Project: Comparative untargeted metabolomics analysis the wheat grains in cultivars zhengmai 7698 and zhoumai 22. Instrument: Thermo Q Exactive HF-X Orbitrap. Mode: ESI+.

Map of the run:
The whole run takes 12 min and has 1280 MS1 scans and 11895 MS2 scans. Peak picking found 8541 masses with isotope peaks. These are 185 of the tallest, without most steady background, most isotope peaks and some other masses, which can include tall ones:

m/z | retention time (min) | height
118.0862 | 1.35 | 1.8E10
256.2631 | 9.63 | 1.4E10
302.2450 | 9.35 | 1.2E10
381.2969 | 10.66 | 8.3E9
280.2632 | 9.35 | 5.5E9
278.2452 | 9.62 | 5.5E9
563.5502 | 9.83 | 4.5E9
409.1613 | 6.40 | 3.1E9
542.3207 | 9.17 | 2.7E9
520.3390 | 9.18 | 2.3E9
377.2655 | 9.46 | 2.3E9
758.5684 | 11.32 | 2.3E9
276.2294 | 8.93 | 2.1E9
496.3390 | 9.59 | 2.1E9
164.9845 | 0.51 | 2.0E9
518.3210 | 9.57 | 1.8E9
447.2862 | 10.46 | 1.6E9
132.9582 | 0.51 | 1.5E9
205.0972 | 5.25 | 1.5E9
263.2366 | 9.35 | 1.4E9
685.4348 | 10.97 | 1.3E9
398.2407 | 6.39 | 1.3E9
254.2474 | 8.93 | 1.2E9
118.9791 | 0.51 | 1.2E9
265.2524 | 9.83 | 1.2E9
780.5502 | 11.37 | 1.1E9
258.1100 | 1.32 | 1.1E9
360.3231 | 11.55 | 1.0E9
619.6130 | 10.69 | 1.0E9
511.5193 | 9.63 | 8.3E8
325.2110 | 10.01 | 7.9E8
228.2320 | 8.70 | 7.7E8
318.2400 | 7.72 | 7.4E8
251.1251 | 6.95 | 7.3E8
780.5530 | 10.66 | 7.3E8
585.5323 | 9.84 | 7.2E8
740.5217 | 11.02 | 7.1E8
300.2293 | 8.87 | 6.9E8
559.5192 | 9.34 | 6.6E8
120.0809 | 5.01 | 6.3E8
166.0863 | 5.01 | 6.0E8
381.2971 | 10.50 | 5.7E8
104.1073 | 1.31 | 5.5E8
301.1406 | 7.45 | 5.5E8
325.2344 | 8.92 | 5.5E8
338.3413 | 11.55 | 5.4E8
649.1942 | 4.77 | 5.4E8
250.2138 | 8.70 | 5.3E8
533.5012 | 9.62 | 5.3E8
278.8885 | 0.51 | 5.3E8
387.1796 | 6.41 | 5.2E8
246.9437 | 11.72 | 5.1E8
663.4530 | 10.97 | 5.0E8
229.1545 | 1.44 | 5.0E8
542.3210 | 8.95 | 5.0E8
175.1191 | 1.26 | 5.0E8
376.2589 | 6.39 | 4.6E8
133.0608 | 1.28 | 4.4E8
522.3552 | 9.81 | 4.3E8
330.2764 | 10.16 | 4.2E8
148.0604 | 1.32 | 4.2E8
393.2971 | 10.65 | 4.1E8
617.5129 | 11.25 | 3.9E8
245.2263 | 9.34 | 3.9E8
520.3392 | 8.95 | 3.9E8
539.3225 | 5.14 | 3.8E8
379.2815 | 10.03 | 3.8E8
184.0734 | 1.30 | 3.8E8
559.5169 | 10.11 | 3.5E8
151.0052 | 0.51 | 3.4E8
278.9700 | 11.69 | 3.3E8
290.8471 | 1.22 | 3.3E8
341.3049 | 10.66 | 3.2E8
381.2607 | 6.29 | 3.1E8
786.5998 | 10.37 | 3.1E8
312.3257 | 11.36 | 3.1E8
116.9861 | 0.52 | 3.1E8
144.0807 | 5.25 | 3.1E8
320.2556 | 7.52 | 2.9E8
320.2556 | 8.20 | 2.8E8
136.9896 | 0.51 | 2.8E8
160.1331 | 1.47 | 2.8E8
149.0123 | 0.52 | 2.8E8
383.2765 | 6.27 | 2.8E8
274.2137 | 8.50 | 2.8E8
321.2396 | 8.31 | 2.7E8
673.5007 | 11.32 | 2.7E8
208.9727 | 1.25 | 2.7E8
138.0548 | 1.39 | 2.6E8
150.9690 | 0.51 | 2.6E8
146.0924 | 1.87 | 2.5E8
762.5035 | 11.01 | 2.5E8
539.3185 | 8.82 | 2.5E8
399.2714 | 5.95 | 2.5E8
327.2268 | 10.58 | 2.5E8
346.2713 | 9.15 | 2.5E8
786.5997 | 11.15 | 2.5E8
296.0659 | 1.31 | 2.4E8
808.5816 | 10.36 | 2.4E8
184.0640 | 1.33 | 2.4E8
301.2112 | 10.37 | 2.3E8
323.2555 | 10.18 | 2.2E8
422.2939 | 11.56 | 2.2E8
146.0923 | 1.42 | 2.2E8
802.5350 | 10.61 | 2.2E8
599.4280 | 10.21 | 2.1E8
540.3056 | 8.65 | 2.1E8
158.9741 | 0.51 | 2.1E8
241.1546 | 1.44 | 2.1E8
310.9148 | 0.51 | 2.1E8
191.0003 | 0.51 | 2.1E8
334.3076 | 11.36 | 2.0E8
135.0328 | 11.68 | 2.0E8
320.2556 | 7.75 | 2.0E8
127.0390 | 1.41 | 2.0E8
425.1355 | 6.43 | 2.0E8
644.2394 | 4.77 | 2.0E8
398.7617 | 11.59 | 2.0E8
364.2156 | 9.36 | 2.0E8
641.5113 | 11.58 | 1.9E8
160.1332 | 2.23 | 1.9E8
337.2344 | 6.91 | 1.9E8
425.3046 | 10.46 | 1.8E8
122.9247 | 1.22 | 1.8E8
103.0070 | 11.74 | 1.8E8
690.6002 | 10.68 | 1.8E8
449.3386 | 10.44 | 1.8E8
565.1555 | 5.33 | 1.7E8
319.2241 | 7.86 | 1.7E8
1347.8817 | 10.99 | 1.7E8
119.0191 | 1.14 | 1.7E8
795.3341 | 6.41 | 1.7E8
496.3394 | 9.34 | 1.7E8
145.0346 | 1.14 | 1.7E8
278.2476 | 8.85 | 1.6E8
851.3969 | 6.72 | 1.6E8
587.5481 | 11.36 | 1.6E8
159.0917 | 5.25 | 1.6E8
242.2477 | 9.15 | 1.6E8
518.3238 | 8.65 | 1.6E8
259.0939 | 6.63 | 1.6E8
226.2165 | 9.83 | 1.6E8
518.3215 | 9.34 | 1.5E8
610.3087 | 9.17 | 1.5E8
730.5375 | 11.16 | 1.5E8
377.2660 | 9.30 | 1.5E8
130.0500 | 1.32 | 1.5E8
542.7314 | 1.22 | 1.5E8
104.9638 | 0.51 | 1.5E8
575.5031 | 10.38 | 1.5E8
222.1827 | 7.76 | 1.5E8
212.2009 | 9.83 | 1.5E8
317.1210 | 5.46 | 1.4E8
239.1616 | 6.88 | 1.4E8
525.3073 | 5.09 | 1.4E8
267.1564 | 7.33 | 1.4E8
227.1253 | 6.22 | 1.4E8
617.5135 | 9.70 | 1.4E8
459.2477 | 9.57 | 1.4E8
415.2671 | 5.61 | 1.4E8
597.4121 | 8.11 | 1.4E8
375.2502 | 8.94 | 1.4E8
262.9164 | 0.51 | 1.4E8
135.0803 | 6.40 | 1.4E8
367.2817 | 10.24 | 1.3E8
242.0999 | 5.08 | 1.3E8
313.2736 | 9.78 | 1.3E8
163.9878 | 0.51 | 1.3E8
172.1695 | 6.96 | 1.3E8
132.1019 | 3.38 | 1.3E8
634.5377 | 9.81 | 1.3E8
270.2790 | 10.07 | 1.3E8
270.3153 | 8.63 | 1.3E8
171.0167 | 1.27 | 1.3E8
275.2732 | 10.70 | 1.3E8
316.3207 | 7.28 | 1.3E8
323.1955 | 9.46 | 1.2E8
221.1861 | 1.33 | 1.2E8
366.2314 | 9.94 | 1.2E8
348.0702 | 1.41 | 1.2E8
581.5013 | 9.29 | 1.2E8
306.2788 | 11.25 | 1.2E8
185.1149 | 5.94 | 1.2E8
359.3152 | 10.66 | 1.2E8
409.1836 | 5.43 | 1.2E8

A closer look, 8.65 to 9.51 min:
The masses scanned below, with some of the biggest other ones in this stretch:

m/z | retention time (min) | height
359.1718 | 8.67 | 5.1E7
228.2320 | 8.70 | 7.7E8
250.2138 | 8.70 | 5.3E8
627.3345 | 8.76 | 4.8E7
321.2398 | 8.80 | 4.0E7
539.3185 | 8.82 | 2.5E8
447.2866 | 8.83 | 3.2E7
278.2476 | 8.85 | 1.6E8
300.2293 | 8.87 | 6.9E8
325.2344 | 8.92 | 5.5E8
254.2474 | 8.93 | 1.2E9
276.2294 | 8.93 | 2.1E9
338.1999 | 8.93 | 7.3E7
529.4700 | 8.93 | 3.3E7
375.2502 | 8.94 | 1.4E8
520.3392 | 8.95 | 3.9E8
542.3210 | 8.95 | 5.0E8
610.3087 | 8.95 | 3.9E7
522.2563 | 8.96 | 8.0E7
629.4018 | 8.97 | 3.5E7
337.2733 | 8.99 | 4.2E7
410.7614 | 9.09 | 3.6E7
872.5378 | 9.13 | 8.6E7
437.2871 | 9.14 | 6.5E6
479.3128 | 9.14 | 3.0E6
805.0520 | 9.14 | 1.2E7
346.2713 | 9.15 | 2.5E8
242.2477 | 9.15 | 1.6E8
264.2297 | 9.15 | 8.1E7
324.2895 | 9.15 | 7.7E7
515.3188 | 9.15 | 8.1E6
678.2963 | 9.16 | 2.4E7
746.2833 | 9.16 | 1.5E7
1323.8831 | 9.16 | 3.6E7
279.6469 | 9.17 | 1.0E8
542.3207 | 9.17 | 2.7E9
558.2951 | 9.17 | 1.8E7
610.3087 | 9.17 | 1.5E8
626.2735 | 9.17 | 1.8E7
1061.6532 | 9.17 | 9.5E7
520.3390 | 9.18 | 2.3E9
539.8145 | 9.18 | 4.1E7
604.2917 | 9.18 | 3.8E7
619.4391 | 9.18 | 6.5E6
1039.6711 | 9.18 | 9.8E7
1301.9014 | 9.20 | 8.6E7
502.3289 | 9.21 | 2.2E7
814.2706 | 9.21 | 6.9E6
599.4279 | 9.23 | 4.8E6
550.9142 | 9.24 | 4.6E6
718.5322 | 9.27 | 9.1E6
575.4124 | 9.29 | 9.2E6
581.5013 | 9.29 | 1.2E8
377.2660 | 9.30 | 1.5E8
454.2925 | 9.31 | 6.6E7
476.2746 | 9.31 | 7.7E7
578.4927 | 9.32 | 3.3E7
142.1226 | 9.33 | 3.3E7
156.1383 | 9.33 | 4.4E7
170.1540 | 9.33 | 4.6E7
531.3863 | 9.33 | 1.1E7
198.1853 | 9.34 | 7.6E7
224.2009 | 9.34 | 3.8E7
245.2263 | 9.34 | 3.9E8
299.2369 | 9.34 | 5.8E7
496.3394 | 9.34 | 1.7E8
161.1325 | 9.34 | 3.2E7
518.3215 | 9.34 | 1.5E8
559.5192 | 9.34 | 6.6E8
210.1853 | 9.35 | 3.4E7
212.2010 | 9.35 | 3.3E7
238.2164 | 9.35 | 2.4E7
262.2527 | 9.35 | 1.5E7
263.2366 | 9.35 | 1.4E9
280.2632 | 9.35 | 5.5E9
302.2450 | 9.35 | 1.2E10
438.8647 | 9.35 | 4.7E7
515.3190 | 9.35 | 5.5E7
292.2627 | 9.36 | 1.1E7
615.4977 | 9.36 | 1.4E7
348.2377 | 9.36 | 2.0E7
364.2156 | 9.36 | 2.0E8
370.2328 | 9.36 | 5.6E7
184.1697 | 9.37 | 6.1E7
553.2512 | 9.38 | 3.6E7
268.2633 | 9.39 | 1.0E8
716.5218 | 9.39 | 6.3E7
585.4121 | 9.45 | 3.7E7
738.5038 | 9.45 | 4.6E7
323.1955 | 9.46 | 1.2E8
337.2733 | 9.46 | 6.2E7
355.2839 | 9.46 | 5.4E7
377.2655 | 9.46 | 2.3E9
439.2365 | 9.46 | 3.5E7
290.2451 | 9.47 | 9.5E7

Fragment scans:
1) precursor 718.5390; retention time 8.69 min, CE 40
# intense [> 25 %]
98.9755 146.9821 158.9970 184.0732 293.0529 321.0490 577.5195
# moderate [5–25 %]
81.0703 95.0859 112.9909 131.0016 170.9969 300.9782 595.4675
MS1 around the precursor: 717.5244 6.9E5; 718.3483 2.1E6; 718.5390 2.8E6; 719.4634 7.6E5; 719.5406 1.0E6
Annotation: The ion is C39H77NO8P+.

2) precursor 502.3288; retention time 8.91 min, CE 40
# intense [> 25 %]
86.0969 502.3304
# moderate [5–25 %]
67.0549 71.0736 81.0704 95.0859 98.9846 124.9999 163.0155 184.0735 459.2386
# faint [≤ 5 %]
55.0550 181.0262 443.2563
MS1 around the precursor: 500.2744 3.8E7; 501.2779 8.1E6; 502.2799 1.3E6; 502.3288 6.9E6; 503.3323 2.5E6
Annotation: Likely formula C26H48NO6P ([M+H]+, ion C26H49NO6P+).
Fragment ions: 502.3304: C26H49NO6P+ precursor; 443.2563: C23H40O6P+; 184.0735: C5H15NO4P+; 181.0262: C5H10O5P+; 163.0155: C5H8O4P+; 124.9999: C2H6O4P+; 98.9846: H4O4P+; 95.0859: C7H11+; 86.0969: C5H12N+; 81.0704: C6H9+; 67.0549: C5H7+; 55.0550: C4H7+

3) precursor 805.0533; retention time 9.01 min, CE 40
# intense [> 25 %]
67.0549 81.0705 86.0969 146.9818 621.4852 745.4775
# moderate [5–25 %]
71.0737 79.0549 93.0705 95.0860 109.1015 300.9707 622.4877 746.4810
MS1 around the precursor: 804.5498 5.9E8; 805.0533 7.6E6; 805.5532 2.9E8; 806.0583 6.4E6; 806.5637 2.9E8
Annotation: Fragments with one fitting formula: 109.1015 C8H13+, 95.0860 C7H11+, 93.0705 C7H9+, 86.0969 C5H12N+, 81.0705 C6H9+, 79.0549 C6H7+, 67.0549 C5H7+. Commonly read as 86.0969 (leucine or isoleucine immonium), though other structures fit. The spectrum may be mixed.

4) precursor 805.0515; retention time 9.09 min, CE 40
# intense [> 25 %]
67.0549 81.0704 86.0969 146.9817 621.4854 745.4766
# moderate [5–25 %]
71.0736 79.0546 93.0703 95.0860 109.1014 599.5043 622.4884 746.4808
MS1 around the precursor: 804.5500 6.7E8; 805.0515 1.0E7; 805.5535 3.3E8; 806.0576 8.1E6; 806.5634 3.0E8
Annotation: Fragments with one fitting formula: 109.1014 C8H13+, 95.0860 C7H11+, 93.0703 C7H9+, 86.0969 C5H12N+, 81.0704 C6H9+, 79.0546 C6H7+, 67.0549 C5H7+. Commonly read as 86.0969 (leucine or isoleucine immonium), though other structures fit. The spectrum may be mixed.

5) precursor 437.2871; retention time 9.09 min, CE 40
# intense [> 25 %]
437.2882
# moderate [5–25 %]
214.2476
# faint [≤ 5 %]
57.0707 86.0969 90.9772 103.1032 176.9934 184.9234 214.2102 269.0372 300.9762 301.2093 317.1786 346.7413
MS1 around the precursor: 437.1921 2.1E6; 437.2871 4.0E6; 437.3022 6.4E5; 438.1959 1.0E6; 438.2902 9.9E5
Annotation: Fragments with one fitting formula: 86.0969 C5H12N+, 57.0707 C4H9+. Commonly read as 86.0969 (leucine or isoleucine immonium), though other structures fit.

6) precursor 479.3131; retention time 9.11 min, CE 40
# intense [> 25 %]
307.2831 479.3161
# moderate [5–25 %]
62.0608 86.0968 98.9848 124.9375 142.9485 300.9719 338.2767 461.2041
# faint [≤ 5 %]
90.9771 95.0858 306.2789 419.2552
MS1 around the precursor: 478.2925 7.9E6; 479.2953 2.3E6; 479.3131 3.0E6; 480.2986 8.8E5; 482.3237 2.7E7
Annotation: Fragments with one fitting formula: 95.0858 C7H11+, 86.0968 C5H12N+, 62.0608 C2H8NO+. Commonly read as 86.0968 (leucine or isoleucine immonium), though other structures fit. The spectrum may be mixed.

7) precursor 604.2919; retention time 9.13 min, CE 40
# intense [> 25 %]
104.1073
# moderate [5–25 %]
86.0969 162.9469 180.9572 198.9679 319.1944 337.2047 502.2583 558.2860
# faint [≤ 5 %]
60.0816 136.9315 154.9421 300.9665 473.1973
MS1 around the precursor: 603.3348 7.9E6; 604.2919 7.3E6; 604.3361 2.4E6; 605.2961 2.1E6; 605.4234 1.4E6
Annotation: Losses from the precursor: CH2O2 to 558.2860. Fragments with one fitting formula: 104.1073 C5H14NO+, 86.0969 C5H12N+. Commonly read as 104.1073 (choline), though other structures fit.

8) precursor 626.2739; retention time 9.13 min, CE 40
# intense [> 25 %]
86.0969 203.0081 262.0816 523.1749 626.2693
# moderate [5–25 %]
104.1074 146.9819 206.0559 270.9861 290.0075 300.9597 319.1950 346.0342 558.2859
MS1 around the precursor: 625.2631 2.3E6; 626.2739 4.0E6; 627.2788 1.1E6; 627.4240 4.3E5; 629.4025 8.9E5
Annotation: Fragments with one fitting formula: 104.1074 C5H14NO+, 86.0969 C5H12N+. Commonly read as 86.0969 (leucine or isoleucine immonium), though other structures fit.

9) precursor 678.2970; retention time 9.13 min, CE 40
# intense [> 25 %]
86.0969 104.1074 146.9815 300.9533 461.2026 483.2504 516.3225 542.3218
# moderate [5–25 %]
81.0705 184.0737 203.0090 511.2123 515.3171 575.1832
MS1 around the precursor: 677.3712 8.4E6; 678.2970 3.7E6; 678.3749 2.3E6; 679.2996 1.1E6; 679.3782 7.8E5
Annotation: Fragments with one fitting formula: 104.1074 C5H14NO+, 86.0969 C5H12N+, 81.0705 C6H9+. Commonly read as 104.1074 (choline), though other structures fit.

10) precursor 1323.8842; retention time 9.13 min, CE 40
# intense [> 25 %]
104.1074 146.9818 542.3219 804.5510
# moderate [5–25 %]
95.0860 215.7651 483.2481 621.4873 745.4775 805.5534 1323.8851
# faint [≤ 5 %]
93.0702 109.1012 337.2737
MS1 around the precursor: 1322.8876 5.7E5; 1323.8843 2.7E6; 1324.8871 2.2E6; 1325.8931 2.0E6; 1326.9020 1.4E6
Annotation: Fragments with one fitting formula: 104.1074 C5H14NO+, 95.0860 C7H11+. Commonly read as 104.1074 (choline), though other structures fit.

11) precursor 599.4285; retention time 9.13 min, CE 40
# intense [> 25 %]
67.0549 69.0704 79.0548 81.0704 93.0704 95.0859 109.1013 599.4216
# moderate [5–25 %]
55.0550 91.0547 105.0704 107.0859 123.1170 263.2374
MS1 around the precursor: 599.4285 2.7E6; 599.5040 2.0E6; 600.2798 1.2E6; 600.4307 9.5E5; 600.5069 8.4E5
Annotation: Fragments with one fitting formula: 123.1170 C9H15+, 109.1013 C8H13+, 107.0859 C8H11+, 105.0704 C8H9+, 95.0859 C7H11+, 93.0704 C7H9+, 91.0547 C7H7+, 81.0704 C6H9+, 79.0548 C6H7+, 69.0704 C5H9+, 67.0549 C5H7+, 55.0550 C4H7+. Commonly read as 91.0547 (benzyl or tropylium), though other structures fit. Ranked ion formulas (unconfirmed): C37H59O6+ 0.31.

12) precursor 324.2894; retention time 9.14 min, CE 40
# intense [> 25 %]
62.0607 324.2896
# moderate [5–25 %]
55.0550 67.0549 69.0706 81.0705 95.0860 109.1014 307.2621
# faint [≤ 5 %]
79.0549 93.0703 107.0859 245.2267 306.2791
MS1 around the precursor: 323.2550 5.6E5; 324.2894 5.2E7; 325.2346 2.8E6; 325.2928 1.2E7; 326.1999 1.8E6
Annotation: Lipid NAE 18:2 (C20H37NO2, [M+H]+); chains and positions are not fixed.
Fragment ions: 324.2896: C20H38NO2+ precursor; 306.2791: C20H36NO+; 109.1014: C8H13+; 95.0860: C7H11+; 93.0703: C7H9+; 81.0705: C6H9+; 69.0706: C5H9+; 67.0549: C5H7+; 62.0607: C2H8NO+; 55.0550: C4H7+

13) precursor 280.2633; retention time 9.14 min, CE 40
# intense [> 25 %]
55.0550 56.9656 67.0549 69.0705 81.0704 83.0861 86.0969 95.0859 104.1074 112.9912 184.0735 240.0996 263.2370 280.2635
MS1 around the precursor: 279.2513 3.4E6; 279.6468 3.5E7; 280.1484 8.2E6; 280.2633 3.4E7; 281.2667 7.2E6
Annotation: Losses from the precursor: NH3 to 263.2370. Fragments with one fitting formula: 104.1074 C5H14NO+, 95.0859 C7H11+, 86.0969 C5H12N+, 83.0861 C6H11+, 81.0704 C6H9+, 69.0705 C5H9+, 67.0549 C5H7+, 55.0550 C4H7+. Commonly read as 104.1074 (choline), though other structures fit. The spectrum may be mixed.

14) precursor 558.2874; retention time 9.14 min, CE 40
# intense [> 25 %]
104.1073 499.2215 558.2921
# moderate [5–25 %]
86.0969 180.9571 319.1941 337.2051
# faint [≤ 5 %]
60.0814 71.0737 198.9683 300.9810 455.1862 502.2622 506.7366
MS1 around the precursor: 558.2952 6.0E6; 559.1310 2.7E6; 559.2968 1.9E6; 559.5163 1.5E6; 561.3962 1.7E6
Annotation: Fragments with one fitting formula: 104.1073 C5H14NO+, 86.0969 C5H12N+. Commonly read as 104.1073 (choline), 86.0969 (leucine or isoleucine immonium), though other structures fit.

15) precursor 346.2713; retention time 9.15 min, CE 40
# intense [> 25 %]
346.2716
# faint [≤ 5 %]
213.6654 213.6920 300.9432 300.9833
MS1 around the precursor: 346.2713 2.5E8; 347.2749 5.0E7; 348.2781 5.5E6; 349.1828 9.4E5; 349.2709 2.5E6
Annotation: Appears at about the same time as scan 12, and together they fit one molecule, C20H37NO2, as [M+H]+ there and [M+Na]+ here. The ion is then C20H37NNaO2+.

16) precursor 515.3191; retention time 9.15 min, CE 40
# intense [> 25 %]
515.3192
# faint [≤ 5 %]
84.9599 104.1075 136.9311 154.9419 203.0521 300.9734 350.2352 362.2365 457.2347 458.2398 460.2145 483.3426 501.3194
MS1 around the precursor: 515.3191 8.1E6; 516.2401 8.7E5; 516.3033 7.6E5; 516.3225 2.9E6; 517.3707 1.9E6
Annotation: Fragments with one fitting formula: 104.1075 C5H14NO+. Commonly read as 104.1075 (choline), though other structures fit.

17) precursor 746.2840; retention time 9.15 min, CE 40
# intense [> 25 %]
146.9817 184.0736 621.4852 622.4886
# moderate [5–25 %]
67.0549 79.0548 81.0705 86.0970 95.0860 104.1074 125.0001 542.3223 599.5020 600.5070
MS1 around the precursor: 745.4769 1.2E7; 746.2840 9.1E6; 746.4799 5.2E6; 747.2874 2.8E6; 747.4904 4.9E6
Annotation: Fragments with one fitting formula: 104.1074 C5H14NO+, 95.0860 C7H11+, 86.0970 C5H12N+, 81.0705 C6H9+, 79.0548 C6H7+, 67.0549 C5H7+.

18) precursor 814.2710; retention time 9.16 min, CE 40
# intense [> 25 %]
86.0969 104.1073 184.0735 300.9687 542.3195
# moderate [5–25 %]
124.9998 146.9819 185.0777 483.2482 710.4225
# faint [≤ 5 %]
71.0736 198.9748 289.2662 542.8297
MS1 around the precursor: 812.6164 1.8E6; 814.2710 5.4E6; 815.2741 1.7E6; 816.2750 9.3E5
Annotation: Fragments with one fitting formula: 104.1073 C5H14NO+, 86.0969 C5H12N+. Commonly read as 104.1073 (choline), though other structures fit.

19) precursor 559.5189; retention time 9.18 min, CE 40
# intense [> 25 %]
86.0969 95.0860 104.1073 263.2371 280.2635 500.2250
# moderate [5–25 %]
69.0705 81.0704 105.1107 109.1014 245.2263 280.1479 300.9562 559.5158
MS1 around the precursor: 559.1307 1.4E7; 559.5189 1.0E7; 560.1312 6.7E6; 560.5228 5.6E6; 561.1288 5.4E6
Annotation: A weak lead: FA 18:2 amide, C18H33NO, [2M+H]+. This ion alone may not settle the call. The spectrum may be mixed.
Fragment ions: 559.5158: C36H67N2O2+ precursor; 280.2635: C18H34NO+; 263.2371: C18H31O+; 245.2263: C18H29+; 109.1014: C8H13+; 104.1073: C5H14NO+; 95.0860: C7H11+; 86.0969: C5H12N+; 81.0704: C6H9+; 69.0705: C5H9+

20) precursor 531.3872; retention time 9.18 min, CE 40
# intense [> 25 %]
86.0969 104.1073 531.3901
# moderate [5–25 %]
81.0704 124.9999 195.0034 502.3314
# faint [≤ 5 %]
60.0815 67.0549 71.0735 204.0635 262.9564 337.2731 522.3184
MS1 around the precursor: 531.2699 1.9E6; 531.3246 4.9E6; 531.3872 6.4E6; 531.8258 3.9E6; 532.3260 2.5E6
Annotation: Fragments with one fitting formula: 104.1073 C5H14NO+, 86.0969 C5H12N+, 81.0704 C6H9+, 60.0815 C3H10N+. Commonly read as 104.1073 (choline), though other structures fit. Ranked ion formulas (unconfirmed): C23H56N4O7P+ 0.34. The spectrum may be mixed.

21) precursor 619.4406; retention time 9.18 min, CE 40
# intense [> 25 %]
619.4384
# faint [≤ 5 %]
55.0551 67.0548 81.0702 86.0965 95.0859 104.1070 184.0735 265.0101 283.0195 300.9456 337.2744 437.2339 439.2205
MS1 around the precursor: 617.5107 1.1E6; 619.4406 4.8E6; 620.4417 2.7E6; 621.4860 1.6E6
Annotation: Fragments with one fitting formula: 104.1070 C5H14NO+, 95.0859 C7H11+, 86.0965 C5H12N+, 81.0702 C6H9+, 67.0548 C5H7+, 55.0551 C4H7+. Commonly read as 104.1070 (choline), though other structures fit.

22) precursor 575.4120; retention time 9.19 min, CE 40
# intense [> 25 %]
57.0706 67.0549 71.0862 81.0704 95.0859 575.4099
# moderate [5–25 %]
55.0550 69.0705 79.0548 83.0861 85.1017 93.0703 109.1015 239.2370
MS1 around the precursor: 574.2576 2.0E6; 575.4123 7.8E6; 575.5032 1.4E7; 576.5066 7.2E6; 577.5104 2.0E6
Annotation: Fragments with one fitting formula: 109.1015 C8H13+, 95.0859 C7H11+, 93.0703 C7H9+, 85.1017 C6H13+, 83.0861 C6H11+, 81.0704 C6H9+, 79.0548 C6H7+, 71.0862 C5H11+, 69.0705 C5H9+, 67.0549 C5H7+, 57.0706 C4H9+, 55.0550 C4H7+. Ranked ion formulas (unconfirmed): C38H55O4+ 0.17; C35H59O4S+ 0.10. The spectrum may be mixed.

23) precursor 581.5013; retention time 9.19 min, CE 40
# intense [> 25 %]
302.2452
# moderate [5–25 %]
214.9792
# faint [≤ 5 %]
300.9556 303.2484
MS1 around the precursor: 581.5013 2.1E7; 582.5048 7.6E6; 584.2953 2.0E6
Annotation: Ion formula probably C36H66N2NaO2+.
Fragment ions: 302.2452: C18H33NNaO+

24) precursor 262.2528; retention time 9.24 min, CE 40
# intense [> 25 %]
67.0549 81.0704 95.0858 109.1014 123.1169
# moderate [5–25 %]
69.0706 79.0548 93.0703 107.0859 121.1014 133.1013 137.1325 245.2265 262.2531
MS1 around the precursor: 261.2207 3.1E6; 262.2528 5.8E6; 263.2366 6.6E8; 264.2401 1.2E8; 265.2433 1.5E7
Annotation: Elutes with scan 19, and the two masses fit one molecule, C18H33NO, as [2M+H]+ there and [M+H-H2O]+ here. So this ion is probably C18H32N+.
Fragment ions: 262.2531: C18H32N+ precursor; 245.2265: C18H29+; 137.1325: C10H17+; 133.1013: C10H13+; 123.1169: C9H15+; 121.1014: C9H13+; 109.1014: C8H13+; 107.0859: C8H11+; 95.0858: C7H11+; 93.0703: C7H9+; 81.0704: C6H9+; 79.0548: C6H7+; 69.0706: C5H9+; 67.0549: C5H7+

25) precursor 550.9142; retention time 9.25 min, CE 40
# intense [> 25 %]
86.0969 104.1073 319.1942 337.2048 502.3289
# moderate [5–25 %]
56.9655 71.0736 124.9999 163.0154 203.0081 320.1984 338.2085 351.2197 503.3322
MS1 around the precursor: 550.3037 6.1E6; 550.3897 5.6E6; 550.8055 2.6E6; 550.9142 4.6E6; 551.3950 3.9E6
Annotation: Fragments with one fitting formula: 104.1073 C5H14NO+, 86.0969 C5H12N+. Commonly read as 104.1073 (choline), though other structures fit. The spectrum may be mixed.

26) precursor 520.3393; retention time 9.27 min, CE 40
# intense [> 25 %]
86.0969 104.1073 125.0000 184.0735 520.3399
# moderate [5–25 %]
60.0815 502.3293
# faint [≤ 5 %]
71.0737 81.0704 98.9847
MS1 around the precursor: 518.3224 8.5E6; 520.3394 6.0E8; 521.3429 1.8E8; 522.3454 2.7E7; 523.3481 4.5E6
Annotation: [M+H]+ of LPC 18:2, C26H50NO7P (rule-based lipid annotation). Double-bond position and branching are not determined.
Fragment ions: 520.3399: C26H51NO7P+ precursor; 502.3293: C26H49NO6P+; 184.0735: C5H15NO4P+; 125.0000: C2H6O4P+; 104.1073: C5H14NO+; 86.0969: C5H12N+; 60.0815: C3H10N+

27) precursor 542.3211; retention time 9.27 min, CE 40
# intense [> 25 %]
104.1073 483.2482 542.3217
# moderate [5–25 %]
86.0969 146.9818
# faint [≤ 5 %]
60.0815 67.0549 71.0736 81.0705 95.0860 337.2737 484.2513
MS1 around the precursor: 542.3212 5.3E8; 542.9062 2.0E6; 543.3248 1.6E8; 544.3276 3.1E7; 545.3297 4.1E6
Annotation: Appears at about the same time as scan 26, and the two masses fit one molecule, C26H50NO7P, as [M+H]+ there and [M+Na]+ here. The ion is then C26H50NNaO7P+.
Fragment ions: 542.3217: C26H50NNaO7P+ precursor; 483.2482: C23H41NaO7P+; 146.9818: C2H5NaO4P+; 104.1073: C5H14NO+; 86.0969: C5H12N+

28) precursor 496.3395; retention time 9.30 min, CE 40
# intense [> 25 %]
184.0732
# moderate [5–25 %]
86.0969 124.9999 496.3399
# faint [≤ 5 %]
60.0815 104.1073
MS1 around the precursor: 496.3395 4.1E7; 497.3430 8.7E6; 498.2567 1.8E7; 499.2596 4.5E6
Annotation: LPC 16:0, C24H50NO7P, [M+H]+; lysophosphatidylcholine by its class-specific fragments.
Fragment ions: 496.3399: C24H51NO7P+ precursor; 184.0732: C5H15NO4P+; 124.9999: C2H6O4P+; 86.0969: C5H12N+

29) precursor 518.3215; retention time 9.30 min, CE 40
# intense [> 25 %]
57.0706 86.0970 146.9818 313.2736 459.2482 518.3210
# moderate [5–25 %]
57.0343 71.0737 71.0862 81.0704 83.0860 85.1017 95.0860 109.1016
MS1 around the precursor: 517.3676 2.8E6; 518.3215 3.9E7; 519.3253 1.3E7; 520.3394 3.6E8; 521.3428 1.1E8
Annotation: Appears at about the same time as scan 28, and the two masses fit one molecule, C24H50NO7P, as [M+H]+ there and [M+Na]+ here. So this ion is probably C24H50NNaO7P+.
Fragment ions: 518.3210: C24H50NNaO7P+ precursor; 459.2482: C21H41NaO7P+; 313.2736: C19H37O3+; 146.9818: C2H5NaO4P+; 109.1016: C8H13+; 95.0860: C7H11+; 86.0970: C5H12N+; 85.1017: C6H13+; 83.0860: C6H11+; 81.0704: C6H9+; 71.0862: C5H11+; 57.0706: C4H9+; 57.0343: C3H5O+

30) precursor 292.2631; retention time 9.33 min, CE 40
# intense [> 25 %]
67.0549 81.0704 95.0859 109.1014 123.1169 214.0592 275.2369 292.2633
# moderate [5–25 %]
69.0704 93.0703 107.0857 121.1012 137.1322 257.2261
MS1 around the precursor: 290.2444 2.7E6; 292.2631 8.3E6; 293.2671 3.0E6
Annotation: The ion is C19H34NO+.
Fragment ions: 292.2633: C19H34NO+ precursor; 275.2369: C19H31O+; 257.2261: C19H29+; 137.1322: C10H17+; 123.1169: C9H15+; 121.1012: C9H13+; 109.1014: C8H13+; 107.0857: C8H11+; 95.0859: C7H11+; 93.0703: C7H9+; 81.0704: C6H9+; 69.0704: C5H9+; 67.0549: C5H7+

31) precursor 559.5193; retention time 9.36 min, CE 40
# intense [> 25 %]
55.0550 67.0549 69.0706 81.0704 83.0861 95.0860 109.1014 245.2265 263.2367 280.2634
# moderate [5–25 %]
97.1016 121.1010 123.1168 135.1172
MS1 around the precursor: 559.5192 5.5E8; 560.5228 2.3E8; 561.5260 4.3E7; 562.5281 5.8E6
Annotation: The ion is C36H67N2O2+. Class: Fatty Acyls.
Fragment ions: 280.2634: C18H34NO+; 263.2367: C18H31O+; 245.2265: C18H29+; 135.1172: C10H15+; 123.1168: C9H15+; 121.1010: C9H13+; 109.1014: C8H13+; 97.1016: C7H13+; 95.0860: C7H11+; 83.0861: C6H11+; 81.0704: C6H9+; 69.0706: C5H9+; 67.0549: C5H7+; 55.0550: C4H7+

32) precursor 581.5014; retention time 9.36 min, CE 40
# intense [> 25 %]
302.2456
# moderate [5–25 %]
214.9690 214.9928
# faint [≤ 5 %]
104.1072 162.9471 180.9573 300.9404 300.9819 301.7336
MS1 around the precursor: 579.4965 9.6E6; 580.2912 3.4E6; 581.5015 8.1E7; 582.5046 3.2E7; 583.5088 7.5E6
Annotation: The ion is C36H66N2NaO2+. This ion alone may not settle the call.
Fragment ions: 302.2456: C18H33NNaO+

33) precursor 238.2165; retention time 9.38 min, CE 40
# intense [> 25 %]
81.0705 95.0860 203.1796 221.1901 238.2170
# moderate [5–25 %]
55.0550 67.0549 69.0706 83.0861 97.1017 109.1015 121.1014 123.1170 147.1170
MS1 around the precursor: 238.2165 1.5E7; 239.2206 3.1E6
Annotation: The ion is C15H28NO+.
Fragment ions: 238.2170: C15H28NO+ precursor; 221.1901: C15H25O+; 203.1796: C15H23+; 123.1170: C9H15+; 121.1014: C9H13+; 109.1015: C8H13+; 97.1017: C7H13+; 95.0860: C7H11+; 83.0861: C6H11+; 81.0705: C6H9+; 69.0706: C5H9+; 67.0549: C5H7+; 55.0550: C4H7+

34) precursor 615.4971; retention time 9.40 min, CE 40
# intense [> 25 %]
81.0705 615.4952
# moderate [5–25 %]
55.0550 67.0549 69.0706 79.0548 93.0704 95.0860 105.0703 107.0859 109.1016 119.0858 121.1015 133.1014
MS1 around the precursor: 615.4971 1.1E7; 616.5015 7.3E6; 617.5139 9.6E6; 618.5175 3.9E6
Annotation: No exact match. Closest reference: DG 36:6 ([M+H]+ 613.4827), shifted by +2.0157 (+H2). That gives C39H66O5 ([M+H]+). Likely change: two more hydrogens (a reduced form). The formula is firmer than the structure.
Fragment ions: 615.4952: C39H67O5+ precursor; 133.1014: C10H13+; 121.1015: C9H13+; 119.0858: C9H11+; 109.1016: C8H13+; 107.0859: C8H11+; 105.0703: C8H9+; 95.0860: C7H11+; 93.0704: C7H9+; 81.0705: C6H9+; 79.0548: C6H7+; 69.0706: C5H9+; 67.0549: C5H7+; 55.0550: C4H7+

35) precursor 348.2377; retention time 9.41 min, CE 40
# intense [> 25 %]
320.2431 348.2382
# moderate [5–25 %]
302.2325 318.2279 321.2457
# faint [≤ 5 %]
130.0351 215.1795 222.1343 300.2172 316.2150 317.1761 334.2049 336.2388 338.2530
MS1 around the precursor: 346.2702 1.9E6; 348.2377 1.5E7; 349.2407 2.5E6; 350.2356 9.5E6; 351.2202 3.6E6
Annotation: Losses from the precursor: CO to 320.2431, CH2O to 318.2279. Ranked ion formulas (unconfirmed): C17H34NO6+ 0.89. The first would be C17H33NO6 as [M+H]+. Under C17H34NO6+: fragment formulas: 320.2431 C16H34NO5+, 318.2279 C16H32NO5+, 302.2325 C16H32NO4+.

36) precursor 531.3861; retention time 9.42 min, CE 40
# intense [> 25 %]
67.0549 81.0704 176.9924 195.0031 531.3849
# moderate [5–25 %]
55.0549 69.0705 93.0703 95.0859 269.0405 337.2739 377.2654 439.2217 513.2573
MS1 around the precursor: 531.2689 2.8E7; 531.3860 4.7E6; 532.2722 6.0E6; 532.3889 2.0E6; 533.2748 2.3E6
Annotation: Fragments with one fitting formula: 95.0859 C7H11+, 93.0703 C7H9+, 81.0704 C6H9+, 69.0705 C5H9+, 67.0549 C5H7+, 55.0549 C4H7+. The spectrum may be mixed.

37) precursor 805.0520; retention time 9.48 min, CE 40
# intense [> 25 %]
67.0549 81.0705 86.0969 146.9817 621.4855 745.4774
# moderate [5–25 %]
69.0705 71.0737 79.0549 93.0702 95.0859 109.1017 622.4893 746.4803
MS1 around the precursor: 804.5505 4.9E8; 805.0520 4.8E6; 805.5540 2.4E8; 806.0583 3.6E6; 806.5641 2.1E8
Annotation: Fragments with one fitting formula: 109.1017 C8H13+, 95.0859 C7H11+, 93.0702 C7H9+, 86.0969 C5H12N+, 81.0705 C6H9+, 79.0549 C6H7+, 69.0705 C5H9+, 67.0549 C5H7+. Commonly read as 86.0969 (leucine or isoleucine immonium), though other structures fit. The spectrum may be mixed.

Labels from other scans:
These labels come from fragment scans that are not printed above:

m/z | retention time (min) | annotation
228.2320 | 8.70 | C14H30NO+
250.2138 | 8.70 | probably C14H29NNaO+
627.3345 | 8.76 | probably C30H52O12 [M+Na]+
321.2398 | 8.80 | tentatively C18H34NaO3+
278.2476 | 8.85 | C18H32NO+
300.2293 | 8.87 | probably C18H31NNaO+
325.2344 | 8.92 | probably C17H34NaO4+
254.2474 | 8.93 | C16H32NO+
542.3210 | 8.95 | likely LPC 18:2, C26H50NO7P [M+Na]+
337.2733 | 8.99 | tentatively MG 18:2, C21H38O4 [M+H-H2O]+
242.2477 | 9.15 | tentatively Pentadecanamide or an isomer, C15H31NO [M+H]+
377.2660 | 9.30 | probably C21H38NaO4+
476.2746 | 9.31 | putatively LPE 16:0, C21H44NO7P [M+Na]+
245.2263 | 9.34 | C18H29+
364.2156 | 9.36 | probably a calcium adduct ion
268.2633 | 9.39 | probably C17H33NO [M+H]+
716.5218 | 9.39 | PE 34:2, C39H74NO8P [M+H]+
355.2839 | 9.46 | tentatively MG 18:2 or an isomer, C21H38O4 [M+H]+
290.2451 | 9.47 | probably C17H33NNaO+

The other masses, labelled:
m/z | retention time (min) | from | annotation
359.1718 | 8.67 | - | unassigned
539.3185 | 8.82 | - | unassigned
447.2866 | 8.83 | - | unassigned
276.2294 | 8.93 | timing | probably [M+Na]+ of the molecule that gives 254.2474 (C16H31NO)
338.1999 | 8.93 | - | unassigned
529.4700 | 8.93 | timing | probably [2M+Na]+ of the molecule that gives 254.2474 (C16H31NO)
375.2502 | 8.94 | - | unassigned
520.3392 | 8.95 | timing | probably [M+H]+ of the molecule that gives 542.3210 (likely LPC 18:2)
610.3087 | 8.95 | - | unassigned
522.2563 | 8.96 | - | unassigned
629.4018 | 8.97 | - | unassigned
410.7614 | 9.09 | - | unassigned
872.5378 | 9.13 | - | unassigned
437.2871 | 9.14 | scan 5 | unassigned
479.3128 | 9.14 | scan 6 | unassigned
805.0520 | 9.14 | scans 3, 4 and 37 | unassigned
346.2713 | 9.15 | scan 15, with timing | probably [M+Na]+ of the molecule that gives 324.2895 (NAE 18:2)
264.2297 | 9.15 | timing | probably [M+Na]+ of the molecule that gives 242.2477 (tentatively Pentadecanamide or an isomer)
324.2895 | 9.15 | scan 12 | NAE 18:2, C20H37NO2 [M+H]+
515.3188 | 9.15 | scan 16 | unassigned
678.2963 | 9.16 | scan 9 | unassigned
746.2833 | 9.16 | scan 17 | unassigned
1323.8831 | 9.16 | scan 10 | unassigned
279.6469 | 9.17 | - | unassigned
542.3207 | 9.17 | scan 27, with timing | probably [M+Na]+ of the molecule that gives 520.3390 (LPC 18:2)
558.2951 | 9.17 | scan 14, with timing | probably [M+K]+ of the molecule that gives 520.3390 (LPC 18:2)
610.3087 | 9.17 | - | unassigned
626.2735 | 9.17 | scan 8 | unassigned
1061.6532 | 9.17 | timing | probably [2M+Na]+ of the molecule that gives 520.3390 (LPC 18:2)
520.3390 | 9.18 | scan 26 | LPC 18:2, C26H50NO7P [M+H]+
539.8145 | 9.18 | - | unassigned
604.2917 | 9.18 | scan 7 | unassigned
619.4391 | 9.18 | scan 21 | unassigned
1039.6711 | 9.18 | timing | probably [2M+H]+ of the molecule that gives 520.3390 (LPC 18:2)
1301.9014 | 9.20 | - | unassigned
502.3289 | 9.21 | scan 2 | probably C26H48NO6P [M+H]+
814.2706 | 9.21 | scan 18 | unassigned
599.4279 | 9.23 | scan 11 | unassigned
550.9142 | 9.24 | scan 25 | unassigned
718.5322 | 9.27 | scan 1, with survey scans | probably an isotope peak of 716.5218, and not the ion that its scan alone suggests
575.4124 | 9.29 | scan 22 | unassigned
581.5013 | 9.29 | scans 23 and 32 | tentatively C36H66N2NaO2+
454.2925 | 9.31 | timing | probably [M+H]+ of the molecule that gives 476.2746 (putatively LPE 16:0)
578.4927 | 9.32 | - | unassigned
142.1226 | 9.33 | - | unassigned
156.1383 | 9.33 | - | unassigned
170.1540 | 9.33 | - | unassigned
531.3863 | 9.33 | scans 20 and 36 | unassigned
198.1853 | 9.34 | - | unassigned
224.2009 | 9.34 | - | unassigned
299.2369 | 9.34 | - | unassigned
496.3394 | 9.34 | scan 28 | LPC 16:0, C24H50NO7P [M+H]+
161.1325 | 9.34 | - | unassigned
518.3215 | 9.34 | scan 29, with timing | probably [M+Na]+ of the molecule that gives 496.3394 (LPC 16:0)
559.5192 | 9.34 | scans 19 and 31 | tentatively FA 18:2 amide, C18H33NO [2M+H]+ (the spectrum may be mixed), usually a lab contaminant
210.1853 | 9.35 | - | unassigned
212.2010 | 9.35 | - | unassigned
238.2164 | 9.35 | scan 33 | C15H28NO+
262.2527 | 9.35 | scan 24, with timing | probably [M+H-H2O]+ of the molecule that gives 559.5192 (tentatively FA 18:2 amide), usually a lab contaminant
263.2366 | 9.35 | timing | probably [M+H-NH3]+ of the molecule that gives 559.5192 (tentatively FA 18:2 amide), usually a lab contaminant
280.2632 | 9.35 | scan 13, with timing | probably [M+H]+ of the molecule that gives 559.5192 (tentatively FA 18:2 amide), usually a lab contaminant
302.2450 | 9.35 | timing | probably [M+Na]+ of the molecule that gives 559.5192 (tentatively FA 18:2 amide), usually a lab contaminant
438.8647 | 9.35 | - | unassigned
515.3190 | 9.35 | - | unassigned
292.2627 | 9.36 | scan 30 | C19H34NO+
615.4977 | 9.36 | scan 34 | probably C39H66O5 [M+H]+
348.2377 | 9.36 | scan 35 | unassigned
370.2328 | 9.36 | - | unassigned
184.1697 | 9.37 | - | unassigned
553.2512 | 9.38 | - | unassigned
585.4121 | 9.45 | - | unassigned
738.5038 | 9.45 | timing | probably [M+Na]+ of the molecule that gives 716.5218 (PE 34:2)
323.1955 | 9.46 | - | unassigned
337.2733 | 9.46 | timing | probably [M+H-H2O]+ of the molecule that gives 355.2839 (tentatively MG 18:2 or an isomer)
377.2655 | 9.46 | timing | probably [M+Na]+ of the molecule that gives 355.2839 (tentatively MG 18:2 or an isomer)
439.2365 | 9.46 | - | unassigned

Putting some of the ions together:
- At 8.93 min, 3 masses probably come from one molecule, C16H31NO: 254.2474 [M+H]+, 276.2294 [M+Na]+ and 529.4700 [2M+Na]+.
- At 8.95 min, 2 masses probably come from one molecule, likely LPC 18:2 (C26H50NO7P): 542.3210 [M+Na]+ and 520.3392 [M+H]+.
- At 9.15 min, 2 masses probably come from one molecule, NAE 18:2 (C20H37NO2): 324.2895 [M+H]+ and 346.2713 [M+Na]+.
- At 9.15 min, 2 masses probably come from one molecule, tentatively Pentadecanamide or an isomer (C15H31NO): 242.2477 [M+H]+ and 264.2297 [M+Na]+.
- At 9.18 min, 5 masses probably come from one molecule, LPC 18:2 (C26H50NO7P): 520.3390 [M+H]+, 542.3207 [M+Na]+, 558.2951 [M+K]+, 1039.6711 [2M+H]+ and 1061.6532 [2M+Na]+.
- At 9.31 min, 2 masses probably come from one molecule, putatively LPE 16:0 (C21H44NO7P): 476.2746 [M+Na]+ and 454.2925 [M+H]+.
- At 9.34 min, 2 masses probably come from one molecule, LPC 16:0 (C24H50NO7P): 496.3394 [M+H]+ and 518.3215 [M+Na]+.
- At 9.34 min, 5 masses probably come from one molecule, tentatively FA 18:2 amide (C18H33NO), usually a lab contaminant: 559.5192 [2M+H]+, 280.2632 [M+H]+, 302.2450 [M+Na]+, 262.2527 [M+H-H2O]+ and 263.2366 [M+H-NH3]+.
- At 9.39 min, 2 masses probably come from one molecule, PE 34:2 (C39H74NO8P): 716.5218 [M+H]+ and 738.5038 [M+Na]+.
- At 9.46 min, 3 masses probably come from one molecule, tentatively MG 18:2 or an isomer (C21H38O4): 355.2839 [M+H]+, 377.2655 [M+Na]+ and 337.2733 [M+H-H2O]+.